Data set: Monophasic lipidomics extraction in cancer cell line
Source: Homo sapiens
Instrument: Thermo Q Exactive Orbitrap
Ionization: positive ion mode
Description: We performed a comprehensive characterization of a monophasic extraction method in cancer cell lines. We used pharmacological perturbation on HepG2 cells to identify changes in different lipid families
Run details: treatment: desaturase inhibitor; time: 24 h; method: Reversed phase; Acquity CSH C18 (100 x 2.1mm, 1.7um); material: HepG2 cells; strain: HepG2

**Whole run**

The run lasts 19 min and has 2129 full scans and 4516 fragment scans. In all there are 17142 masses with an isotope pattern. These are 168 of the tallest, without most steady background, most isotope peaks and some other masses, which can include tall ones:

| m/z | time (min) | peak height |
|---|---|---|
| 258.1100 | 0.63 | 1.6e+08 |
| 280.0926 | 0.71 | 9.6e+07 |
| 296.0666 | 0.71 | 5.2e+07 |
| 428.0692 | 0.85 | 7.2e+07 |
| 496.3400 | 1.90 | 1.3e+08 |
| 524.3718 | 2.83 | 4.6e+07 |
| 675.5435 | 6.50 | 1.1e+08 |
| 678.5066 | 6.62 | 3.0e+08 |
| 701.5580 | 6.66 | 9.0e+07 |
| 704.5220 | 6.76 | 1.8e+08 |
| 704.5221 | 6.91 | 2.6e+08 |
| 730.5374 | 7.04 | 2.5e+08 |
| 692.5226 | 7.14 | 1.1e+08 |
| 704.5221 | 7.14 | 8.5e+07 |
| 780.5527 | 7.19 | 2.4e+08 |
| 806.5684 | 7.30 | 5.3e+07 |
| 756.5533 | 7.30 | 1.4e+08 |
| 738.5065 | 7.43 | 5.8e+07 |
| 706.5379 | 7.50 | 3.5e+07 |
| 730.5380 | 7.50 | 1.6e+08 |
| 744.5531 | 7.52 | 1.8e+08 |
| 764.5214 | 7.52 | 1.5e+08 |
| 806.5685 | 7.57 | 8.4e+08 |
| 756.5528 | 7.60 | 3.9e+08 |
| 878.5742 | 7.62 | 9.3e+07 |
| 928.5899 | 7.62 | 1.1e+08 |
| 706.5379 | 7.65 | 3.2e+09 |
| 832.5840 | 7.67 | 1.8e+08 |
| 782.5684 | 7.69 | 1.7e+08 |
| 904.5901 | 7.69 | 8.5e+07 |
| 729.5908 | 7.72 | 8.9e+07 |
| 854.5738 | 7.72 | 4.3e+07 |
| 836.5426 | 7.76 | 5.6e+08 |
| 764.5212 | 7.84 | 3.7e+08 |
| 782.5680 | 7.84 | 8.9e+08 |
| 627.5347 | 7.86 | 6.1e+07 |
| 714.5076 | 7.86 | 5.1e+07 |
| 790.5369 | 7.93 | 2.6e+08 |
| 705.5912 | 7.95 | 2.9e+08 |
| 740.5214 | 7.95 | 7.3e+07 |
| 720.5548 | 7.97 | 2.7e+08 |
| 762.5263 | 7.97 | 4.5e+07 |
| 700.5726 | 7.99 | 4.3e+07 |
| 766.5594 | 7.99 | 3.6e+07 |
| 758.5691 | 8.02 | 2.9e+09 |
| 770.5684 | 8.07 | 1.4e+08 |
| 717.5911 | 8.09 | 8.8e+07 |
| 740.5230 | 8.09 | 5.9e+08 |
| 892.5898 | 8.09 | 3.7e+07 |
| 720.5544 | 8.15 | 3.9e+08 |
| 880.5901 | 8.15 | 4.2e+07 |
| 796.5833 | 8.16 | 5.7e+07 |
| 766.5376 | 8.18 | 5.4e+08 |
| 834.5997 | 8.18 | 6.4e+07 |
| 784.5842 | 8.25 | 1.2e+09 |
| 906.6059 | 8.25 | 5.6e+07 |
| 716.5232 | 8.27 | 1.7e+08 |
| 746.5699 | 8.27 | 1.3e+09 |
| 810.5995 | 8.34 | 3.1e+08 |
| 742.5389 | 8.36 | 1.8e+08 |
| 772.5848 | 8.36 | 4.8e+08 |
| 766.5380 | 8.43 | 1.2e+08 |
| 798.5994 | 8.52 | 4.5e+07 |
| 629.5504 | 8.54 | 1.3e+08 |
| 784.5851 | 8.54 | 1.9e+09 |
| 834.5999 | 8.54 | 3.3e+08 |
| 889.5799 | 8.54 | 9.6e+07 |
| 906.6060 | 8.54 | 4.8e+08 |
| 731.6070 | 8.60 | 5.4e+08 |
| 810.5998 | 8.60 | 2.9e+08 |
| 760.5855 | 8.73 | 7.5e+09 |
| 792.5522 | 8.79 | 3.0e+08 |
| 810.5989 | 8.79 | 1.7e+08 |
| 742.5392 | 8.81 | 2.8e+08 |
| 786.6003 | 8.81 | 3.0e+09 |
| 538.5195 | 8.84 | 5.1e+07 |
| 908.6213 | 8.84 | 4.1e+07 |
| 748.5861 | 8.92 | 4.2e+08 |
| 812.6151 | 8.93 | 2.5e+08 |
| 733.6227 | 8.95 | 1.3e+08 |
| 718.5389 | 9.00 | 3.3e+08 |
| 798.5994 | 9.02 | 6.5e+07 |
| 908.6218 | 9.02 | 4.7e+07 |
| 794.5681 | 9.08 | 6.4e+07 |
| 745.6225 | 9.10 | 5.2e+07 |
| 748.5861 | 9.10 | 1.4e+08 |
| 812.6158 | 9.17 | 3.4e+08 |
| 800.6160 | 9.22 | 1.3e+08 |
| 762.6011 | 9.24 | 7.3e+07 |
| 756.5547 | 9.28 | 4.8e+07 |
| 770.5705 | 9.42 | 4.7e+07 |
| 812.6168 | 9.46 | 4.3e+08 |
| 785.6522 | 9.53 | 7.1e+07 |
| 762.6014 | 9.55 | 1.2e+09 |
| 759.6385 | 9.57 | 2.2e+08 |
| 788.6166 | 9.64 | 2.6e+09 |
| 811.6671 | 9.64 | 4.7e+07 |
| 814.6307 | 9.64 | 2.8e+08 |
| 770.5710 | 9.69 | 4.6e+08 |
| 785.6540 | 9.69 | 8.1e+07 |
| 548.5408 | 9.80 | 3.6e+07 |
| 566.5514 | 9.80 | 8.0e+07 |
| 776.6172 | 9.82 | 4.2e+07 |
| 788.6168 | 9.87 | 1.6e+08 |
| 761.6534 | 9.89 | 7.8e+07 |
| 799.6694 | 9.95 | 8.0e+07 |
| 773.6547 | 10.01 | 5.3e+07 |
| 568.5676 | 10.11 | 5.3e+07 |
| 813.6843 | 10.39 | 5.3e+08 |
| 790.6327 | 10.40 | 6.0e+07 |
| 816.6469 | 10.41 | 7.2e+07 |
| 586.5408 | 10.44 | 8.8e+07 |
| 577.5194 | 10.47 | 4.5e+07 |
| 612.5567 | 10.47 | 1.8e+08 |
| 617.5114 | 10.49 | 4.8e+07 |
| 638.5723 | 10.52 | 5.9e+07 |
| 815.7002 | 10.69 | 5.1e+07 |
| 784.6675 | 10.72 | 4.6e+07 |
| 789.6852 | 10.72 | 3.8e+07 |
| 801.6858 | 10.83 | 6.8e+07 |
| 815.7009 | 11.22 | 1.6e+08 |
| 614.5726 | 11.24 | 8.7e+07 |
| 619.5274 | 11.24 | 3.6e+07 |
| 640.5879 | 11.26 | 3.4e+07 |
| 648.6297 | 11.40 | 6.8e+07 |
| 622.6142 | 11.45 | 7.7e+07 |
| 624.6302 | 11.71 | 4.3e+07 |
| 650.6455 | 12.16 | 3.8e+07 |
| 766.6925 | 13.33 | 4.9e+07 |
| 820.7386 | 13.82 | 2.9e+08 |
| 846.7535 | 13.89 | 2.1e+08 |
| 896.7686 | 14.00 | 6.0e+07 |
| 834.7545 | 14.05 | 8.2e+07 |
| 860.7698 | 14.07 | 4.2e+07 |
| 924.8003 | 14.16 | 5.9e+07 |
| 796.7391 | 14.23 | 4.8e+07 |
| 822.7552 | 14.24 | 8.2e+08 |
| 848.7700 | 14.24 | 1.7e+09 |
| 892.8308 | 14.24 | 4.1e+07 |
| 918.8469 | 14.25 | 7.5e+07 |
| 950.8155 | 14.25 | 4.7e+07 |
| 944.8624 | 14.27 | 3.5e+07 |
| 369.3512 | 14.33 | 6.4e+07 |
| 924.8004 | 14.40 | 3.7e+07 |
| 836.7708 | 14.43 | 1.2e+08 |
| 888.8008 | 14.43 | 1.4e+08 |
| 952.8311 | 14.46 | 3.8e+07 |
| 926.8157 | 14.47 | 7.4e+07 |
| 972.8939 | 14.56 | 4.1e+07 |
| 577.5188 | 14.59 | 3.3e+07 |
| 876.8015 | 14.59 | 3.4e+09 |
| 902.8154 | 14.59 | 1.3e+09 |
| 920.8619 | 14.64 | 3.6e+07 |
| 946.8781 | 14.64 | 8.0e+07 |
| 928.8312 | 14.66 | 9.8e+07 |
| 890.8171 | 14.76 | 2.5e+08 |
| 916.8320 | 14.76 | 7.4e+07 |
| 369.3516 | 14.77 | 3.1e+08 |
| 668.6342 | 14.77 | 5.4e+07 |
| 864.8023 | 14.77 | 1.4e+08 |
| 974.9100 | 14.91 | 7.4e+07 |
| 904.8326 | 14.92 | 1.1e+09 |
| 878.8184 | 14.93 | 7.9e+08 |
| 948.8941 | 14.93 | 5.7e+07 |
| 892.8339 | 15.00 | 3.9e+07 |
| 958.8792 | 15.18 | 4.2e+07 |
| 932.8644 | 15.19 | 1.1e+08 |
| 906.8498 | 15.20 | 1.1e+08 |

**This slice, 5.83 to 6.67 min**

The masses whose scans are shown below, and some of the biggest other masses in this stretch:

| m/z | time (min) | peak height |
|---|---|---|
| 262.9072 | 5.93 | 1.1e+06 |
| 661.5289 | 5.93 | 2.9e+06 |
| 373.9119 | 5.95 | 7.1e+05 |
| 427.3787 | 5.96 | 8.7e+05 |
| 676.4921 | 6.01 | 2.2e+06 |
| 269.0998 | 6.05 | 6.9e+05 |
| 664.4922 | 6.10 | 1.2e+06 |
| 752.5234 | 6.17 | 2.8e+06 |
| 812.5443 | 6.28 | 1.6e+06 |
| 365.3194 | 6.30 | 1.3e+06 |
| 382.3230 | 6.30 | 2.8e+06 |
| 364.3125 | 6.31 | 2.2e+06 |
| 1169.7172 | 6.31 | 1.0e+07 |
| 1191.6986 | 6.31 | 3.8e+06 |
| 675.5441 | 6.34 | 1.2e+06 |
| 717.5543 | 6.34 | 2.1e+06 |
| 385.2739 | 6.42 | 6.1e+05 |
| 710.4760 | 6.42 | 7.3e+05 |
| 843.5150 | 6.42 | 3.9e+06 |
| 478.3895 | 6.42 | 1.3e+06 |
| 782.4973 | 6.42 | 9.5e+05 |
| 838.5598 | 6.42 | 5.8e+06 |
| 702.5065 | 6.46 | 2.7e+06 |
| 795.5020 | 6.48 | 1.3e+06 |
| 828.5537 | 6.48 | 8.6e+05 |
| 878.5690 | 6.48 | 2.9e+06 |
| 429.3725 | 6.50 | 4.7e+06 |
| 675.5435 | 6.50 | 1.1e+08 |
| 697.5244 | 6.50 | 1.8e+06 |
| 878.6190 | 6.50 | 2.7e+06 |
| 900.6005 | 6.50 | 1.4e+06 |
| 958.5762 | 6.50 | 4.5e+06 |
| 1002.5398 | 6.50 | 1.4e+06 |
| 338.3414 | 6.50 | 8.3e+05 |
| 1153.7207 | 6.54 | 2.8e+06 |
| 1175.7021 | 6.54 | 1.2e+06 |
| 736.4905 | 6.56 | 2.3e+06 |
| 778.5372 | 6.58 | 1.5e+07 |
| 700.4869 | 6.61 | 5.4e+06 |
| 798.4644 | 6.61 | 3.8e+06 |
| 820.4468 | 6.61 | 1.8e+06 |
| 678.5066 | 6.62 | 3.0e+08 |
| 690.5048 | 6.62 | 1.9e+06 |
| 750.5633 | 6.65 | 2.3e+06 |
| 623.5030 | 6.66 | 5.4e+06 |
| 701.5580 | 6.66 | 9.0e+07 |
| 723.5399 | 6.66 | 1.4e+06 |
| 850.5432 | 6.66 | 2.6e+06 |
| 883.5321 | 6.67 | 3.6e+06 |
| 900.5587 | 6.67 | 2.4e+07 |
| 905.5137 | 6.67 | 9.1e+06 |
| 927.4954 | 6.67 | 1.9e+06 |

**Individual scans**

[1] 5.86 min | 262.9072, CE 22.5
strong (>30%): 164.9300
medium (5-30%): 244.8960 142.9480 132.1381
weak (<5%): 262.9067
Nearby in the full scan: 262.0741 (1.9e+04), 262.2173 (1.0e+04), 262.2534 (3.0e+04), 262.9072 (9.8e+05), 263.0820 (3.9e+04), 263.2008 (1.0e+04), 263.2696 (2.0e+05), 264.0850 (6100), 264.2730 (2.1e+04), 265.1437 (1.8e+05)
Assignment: Reads as inorganic or metal-containing ion. Estimated probability 0.80.

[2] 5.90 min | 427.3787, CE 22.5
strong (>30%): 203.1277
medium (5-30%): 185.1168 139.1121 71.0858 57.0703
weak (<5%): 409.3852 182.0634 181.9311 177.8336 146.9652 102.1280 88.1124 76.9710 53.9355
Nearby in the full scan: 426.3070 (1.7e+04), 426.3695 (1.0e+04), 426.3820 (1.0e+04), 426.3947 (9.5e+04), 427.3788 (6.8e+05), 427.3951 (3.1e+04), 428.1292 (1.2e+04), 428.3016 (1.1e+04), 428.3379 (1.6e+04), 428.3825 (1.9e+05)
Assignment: C26H51O4+; most likely C26H50O4 as [M+H]+. No structure assigned. Estimated probability 0.96.
Peak assignments:
57.0703 C4H9+
71.0858 C5H11+
139.1121 C9H15O+
185.1168 C10H17O3+
203.1277 C10H19O4+

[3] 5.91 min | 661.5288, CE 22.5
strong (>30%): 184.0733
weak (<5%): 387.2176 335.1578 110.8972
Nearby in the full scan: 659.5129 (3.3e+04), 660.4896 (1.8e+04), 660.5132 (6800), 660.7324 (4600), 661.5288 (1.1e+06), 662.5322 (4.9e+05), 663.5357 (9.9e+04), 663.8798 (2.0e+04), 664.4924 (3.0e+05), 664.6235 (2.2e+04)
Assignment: C36H74N2O6P+; most likely C36H73N2O6P as [M+H]+. No structure assigned. Estimated probability 0.83.
Peak assignments:
184.0733 C5H15NO4P+

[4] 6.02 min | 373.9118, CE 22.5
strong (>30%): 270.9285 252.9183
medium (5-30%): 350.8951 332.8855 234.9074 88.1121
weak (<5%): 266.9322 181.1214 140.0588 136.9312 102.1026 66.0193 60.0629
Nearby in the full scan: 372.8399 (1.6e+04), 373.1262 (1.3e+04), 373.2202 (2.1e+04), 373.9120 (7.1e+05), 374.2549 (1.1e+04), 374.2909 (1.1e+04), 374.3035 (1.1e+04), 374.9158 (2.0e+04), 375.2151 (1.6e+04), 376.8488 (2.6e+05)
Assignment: Reads as inorganic or metal-containing ion. Estimated probability 0.80.

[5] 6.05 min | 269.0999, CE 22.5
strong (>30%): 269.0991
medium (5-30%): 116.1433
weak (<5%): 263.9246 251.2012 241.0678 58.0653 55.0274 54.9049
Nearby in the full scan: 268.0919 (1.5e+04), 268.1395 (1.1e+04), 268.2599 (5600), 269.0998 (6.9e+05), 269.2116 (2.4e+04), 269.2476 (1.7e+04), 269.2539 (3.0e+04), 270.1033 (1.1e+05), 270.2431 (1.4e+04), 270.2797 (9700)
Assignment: Precursor loses C2H4 to 241.0678. Fragments with one fitting formula: 58.0653 C3H8N+. No formula scored well. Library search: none.

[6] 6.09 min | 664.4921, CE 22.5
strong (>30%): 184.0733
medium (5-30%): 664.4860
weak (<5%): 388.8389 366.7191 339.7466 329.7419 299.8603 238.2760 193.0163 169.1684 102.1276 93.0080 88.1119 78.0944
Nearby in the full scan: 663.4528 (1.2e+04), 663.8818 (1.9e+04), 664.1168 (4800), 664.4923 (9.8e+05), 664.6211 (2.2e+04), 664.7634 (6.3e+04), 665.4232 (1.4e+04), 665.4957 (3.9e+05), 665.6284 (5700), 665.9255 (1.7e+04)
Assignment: [M+H]+ of PC 27:0, C35H70NO8P (rule-based lipid annotation). Only the total of carbons and double bonds is known.
Peak assignments:
184.0733 C5H15NO4P+
664.4860 C35H71NO8P+ precursor

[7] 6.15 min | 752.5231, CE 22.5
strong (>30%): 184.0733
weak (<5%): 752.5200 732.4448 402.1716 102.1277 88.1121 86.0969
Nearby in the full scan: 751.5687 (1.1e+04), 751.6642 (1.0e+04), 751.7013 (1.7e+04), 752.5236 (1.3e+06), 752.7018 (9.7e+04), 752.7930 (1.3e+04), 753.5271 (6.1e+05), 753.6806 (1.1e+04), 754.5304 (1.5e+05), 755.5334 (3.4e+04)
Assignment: Lipid: PC 34:5 (C42H74NO8P, [M+H]+).
Peak assignments:
184.0733 C5H15NO4P+
752.5200 C42H75NO8P+ precursor

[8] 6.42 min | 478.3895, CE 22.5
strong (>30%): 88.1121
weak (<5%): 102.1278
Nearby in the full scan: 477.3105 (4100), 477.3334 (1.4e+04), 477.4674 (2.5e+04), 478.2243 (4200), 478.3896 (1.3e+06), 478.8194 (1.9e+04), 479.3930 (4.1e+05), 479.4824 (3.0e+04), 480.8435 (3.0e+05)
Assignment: Ion formula C29H52NO4+; adduct and structure open. Estimated probability 0.97.
Peak assignments:
88.1121 C5H14N+

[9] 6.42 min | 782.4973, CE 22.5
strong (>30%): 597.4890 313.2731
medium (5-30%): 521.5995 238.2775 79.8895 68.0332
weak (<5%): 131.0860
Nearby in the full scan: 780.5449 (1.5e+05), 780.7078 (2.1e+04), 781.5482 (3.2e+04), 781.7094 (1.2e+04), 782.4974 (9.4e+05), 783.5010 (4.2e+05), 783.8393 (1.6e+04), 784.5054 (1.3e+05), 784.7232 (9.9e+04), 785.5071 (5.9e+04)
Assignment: Lipid: PS 36:5 (C42H72NO10P, [M+H]+).
Peak assignments:
131.0860 C10H11+
313.2731 C19H37O3+
597.4890 C39H65O4+

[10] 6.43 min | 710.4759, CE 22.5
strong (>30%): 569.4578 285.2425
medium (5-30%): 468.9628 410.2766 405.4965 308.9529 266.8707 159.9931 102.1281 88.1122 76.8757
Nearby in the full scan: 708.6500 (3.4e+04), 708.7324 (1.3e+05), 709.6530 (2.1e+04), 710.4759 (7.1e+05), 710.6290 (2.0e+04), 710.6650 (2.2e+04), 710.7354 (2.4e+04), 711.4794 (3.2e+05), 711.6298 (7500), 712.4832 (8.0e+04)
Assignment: Fragments are those of a phosphatidylethanolamine. Mass fits PE 34:5, C39H68NO8P, as [M+H]+. Only the total of carbons and double bonds is known.
Peak assignments:
88.1122 C5H14N+
102.1281 C6H16N+
285.2425 C17H33O3+
569.4578 C37H61O4+

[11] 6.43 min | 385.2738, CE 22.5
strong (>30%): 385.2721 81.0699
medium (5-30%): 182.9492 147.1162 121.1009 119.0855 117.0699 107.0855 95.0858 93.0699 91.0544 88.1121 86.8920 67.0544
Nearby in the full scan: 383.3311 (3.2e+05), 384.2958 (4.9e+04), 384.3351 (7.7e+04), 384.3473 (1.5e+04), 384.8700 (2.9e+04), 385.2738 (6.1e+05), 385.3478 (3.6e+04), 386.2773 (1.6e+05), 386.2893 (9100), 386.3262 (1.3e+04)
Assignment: Ion formula C25H37O3+; adduct and structure open. Estimated probability 0.93.
Peak assignments:
67.0544 C5H7+
81.0699 C6H9+
91.0544 C7H7+
93.0699 C7H9+
95.0858 C7H11+
107.0855 C8H11+
117.0699 C9H9+
119.0855 C9H11+
121.1009 C9H13+
147.1162 C11H15+
385.2721 C25H37O3+ precursor

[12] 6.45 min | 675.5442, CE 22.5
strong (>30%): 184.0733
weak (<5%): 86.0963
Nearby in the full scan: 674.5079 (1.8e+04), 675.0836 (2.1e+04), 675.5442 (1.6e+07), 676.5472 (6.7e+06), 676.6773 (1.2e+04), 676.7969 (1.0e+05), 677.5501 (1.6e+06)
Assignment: C37H76N2O6P+; most likely C37H75N2O6P as [M+H]+. No structure assigned. Estimated probability 0.95.
Peak assignments:
184.0733 C5H15NO4P+

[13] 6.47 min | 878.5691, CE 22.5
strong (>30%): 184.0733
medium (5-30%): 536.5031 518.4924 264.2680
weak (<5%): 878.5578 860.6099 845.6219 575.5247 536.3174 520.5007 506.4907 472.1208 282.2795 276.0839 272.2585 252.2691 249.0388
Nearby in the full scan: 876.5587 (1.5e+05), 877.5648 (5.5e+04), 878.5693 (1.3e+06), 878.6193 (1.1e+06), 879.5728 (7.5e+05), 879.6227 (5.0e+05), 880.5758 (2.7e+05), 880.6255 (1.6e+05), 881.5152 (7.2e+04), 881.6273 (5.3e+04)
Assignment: [M+H]+ of PC 44:12, C52H80NO8P (rule-based lipid annotation).
Peak assignments:
184.0733 C5H15NO4P+
264.2680 C18H34N+
518.4924 C34H64NO2+
536.5031 C34H66NO3+

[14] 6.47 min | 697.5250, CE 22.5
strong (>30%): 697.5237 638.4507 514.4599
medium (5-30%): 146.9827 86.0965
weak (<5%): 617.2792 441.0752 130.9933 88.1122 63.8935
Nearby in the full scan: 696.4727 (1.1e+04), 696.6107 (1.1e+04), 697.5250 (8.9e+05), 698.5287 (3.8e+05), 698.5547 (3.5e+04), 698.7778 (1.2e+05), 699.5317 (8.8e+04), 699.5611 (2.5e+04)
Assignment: Comes out with scan 12, and together they fit one molecule, C37H75N2O6P, as [M+H]+ there and [M+Na]+ here. Lipid SM 32:1;O2 (C37H75N2O6P, [M+Na]+); chains and positions are not fixed. Estimated probability 0.94.
Peak assignments:
86.0965 C5H12N+
88.1122 C5H14N+
146.9827 C2H5NaO4P+
638.4507 C34H66NNaO6P+ (C3H9N lost)
697.5237 C37H75N2NaO6P+ precursor

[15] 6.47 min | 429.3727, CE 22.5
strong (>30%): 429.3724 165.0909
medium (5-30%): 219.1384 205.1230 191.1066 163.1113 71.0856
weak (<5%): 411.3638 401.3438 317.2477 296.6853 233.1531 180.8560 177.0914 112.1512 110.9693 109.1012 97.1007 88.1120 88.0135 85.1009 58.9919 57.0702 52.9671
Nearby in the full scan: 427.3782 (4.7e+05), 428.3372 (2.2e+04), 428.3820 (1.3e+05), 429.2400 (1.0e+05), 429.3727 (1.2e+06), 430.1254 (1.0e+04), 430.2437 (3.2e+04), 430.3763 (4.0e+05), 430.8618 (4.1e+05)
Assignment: Ion formula C29H49O2+; adduct and structure open. Estimated probability 0.99.
Peak assignments:
57.0702 C4H9+
71.0856 C5H11+
85.1009 C6H13+
163.1113 C11H15O+
165.0909 C10H13O2+
177.0914 C11H13O2+
191.1066 C12H15O2+
205.1230 C13H17O2+
219.1384 C14H19O2+
429.3724 C29H49O2+ precursor

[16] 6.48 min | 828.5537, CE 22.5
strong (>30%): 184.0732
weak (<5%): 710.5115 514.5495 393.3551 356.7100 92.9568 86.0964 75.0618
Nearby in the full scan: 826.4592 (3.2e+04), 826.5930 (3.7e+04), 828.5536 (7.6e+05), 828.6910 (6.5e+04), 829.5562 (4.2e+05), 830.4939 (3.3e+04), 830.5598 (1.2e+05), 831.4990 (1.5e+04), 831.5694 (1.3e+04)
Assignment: Fragments are those of a phosphatidylcholine. Mass fits PC 40:9, C48H78NO8P, as [M+H]+.
Peak assignments:
184.0732 C5H15NO4P+

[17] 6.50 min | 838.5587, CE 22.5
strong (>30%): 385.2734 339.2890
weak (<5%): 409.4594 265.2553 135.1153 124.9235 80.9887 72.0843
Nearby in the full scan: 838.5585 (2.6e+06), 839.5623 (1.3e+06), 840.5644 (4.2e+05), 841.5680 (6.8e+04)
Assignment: Ion formula C46H81NO10P+; adduct and structure open. Estimated probability 0.99.
Peak assignments:
339.2890 C21H39O3+

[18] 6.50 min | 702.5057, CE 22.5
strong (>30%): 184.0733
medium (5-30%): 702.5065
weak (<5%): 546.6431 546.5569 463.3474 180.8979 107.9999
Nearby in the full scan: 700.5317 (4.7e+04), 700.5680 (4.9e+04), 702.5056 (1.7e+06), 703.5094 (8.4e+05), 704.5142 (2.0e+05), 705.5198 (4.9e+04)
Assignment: Fragments are those of a phosphatidylcholine. Mass fits PC 30:2, C38H72NO8P, as [M+H]+.
Peak assignments:
184.0733 C5H15NO4P+
702.5065 C38H73NO8P+ precursor

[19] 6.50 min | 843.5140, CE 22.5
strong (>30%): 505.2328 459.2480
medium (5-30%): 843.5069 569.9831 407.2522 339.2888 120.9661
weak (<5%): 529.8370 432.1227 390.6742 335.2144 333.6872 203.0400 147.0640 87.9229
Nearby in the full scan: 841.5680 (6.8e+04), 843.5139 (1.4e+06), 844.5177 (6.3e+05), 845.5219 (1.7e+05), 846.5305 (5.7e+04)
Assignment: C46H77NaO10P+; most likely C46H77O10P as [M+Na]+. No structure assigned. Estimated probability 0.96.

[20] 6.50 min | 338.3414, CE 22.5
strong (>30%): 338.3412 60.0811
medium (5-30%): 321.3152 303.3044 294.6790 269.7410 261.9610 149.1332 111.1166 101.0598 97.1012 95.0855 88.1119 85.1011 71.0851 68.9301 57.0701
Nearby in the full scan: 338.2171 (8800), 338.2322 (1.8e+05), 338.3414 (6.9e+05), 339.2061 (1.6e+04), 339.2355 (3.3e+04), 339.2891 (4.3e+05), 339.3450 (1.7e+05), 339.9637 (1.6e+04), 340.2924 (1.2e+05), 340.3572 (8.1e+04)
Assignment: Ion formula C22H44NO+; adduct and structure open. Possibly formed in the source. Estimated probability 1.00.
Peak assignments:
57.0701 C4H9+
60.0811 C3H10N+
71.0851 C5H11+
85.1011 C6H13+
88.1119 C5H14N+
95.0855 C7H11+
97.1012 C7H13+
111.1166 C8H15+
149.1332 C11H17+
303.3044 C22H39+ (H2O + NH3 lost)
321.3152 C22H41O+ (NH3 lost)
338.3412 C22H44NO+ precursor

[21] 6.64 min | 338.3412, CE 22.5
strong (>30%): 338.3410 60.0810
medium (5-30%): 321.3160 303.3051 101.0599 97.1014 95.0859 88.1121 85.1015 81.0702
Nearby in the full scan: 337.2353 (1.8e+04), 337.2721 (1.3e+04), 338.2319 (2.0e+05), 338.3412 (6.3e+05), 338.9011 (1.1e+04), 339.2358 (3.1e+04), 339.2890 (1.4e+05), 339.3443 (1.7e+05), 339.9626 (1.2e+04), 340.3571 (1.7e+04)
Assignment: Ion formula C22H44NO+; adduct and structure open. Possibly formed in the source. Estimated probability 1.00.
Peak assignments:
60.0810 C3H10N+
81.0702 C6H9+
85.1015 C6H13+
88.1121 C5H14N+
95.0859 C7H11+
97.1014 C7H13+
303.3051 C22H39+ (H2O + NH3 lost)
321.3160 C22H41O+ (NH3 lost)
338.3410 C22H44NO+ precursor

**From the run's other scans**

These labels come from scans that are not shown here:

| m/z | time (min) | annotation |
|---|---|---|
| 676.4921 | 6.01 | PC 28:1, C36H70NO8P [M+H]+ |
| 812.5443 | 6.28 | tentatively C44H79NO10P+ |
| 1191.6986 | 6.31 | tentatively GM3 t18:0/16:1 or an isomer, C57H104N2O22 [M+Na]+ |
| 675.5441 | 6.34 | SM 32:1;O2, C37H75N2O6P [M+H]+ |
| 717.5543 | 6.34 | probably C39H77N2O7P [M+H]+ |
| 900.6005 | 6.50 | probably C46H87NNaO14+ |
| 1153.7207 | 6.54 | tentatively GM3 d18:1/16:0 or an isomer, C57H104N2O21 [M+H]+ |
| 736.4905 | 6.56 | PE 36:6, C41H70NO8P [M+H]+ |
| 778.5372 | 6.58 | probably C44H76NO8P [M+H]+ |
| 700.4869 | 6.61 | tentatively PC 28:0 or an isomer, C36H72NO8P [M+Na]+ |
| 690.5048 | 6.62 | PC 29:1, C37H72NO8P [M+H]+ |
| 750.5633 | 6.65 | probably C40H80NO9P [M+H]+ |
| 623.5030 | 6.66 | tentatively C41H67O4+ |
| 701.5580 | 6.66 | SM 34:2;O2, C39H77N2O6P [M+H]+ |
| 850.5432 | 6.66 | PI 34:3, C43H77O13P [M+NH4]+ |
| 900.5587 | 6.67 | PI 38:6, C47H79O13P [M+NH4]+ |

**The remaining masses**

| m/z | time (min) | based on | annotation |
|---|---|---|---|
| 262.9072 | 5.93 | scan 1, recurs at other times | probably an inorganic or metal-containing ion (perhaps background, or a peak's tail) |
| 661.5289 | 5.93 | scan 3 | probably C36H73N2O6P [M+H]+ |
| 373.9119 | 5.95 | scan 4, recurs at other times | probably an inorganic or metal-containing ion (perhaps background, or a peak's tail) |
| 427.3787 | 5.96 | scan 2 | probably C26H50O4 [M+H]+ |
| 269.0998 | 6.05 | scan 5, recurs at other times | unknown (perhaps background, or a peak's tail) |
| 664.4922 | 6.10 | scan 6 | PC 27:0, C35H70NO8P [M+H]+ |
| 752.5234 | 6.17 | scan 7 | PC 34:5, C42H74NO8P [M+H]+ |
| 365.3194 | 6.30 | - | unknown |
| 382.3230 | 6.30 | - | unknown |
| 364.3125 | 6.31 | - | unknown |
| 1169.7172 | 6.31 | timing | probably [M+H]+ of the molecule that gives 1191.6986 (tentatively GM3 t18:0/16:1 or an isomer) |
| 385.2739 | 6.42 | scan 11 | C25H37O3+ |
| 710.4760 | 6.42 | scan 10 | PE 34:5, C39H68NO8P [M+H]+ |
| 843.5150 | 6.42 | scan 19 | probably C46H77O10P [M+Na]+ |
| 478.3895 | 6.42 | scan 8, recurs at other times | C29H52NO4+ (perhaps background, or a peak's tail) |
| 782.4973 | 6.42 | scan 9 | PS 36:5, C42H72NO10P [M+H]+ |
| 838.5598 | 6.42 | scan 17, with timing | probably [M+NH4]+ of the molecule that gives 843.5150 (C46H77O10P) |
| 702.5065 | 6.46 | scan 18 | PC 30:2, C38H72NO8P [M+H]+ |
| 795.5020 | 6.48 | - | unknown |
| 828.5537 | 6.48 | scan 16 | PC 40:9, C48H78NO8P [M+H]+ |
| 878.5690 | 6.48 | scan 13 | PC 44:12, C52H80NO8P [M+H]+ |
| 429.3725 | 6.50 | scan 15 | C29H49O2+ |
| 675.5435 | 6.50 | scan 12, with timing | probably [M+H]+ of the molecule that gives 697.5244 (SM 32:1;O2) |
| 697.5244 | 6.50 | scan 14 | SM 32:1;O2, C37H75N2O6P [M+Na]+ |
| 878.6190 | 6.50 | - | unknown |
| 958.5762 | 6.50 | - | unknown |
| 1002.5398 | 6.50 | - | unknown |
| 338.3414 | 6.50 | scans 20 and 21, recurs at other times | C22H44NO+ (perhaps background, or a peak's tail) |
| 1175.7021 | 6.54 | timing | probably [M+Na]+ of the molecule that gives 1153.7207 (tentatively GM3 d18:1/16:0 or an isomer) |
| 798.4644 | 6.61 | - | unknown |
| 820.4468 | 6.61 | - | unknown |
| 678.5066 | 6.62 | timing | probably [M+H]+ of the molecule that gives 700.4869 (tentatively PC 28:0 or an isomer) |
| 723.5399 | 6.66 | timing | probably [M+Na]+ of the molecule that gives 701.5580 (SM 34:2;O2) |
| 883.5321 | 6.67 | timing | probably [M+H]+ of the molecule that gives 900.5587 (PI 38:6) |
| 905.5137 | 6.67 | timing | probably [M+Na]+ of the molecule that gives 900.5587 (PI 38:6) |
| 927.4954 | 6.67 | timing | probably [M+2Na-H]+ of the molecule that gives 900.5587 (PI 38:6) |

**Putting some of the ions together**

- At 6.31 min, 2 masses probably come from one molecule, tentatively GM3 t18:0/16:1 or an isomer (C57H104N2O22): 1191.6986 [M+Na]+ and 1169.7172 [M+H]+.
- At 6.42 min, 2 masses probably come from one molecule, C46H77O10P: 843.5150 [M+Na]+ and 838.5598 [M+NH4]+.
- At 6.50 min, 2 masses probably come from one molecule, SM 32:1;O2 (C37H75N2O6P): 697.5244 [M+Na]+ and 675.5435 [M+H]+.
- At 6.54 min, 2 masses probably come from one molecule, tentatively GM3 d18:1/16:0 or an isomer (C57H104N2O21): 1153.7207 [M+H]+ and 1175.7021 [M+Na]+.
- At 6.61 min, 2 masses probably come from one molecule, tentatively PC 28:0 or an isomer (C36H72NO8P): 700.4869 [M+Na]+ and 678.5066 [M+H]+.
- At 6.66 min, 2 masses probably come from one molecule, SM 34:2;O2 (C39H77N2O6P): 701.5580 [M+H]+ and 723.5399 [M+Na]+.
- At 6.67 min, 4 masses probably come from one molecule, PI 38:6 (C47H79O13P): 900.5587 [M+NH4]+, 883.5321 [M+H]+, 905.5137 [M+Na]+ and 927.4954 [M+2Na-H]+.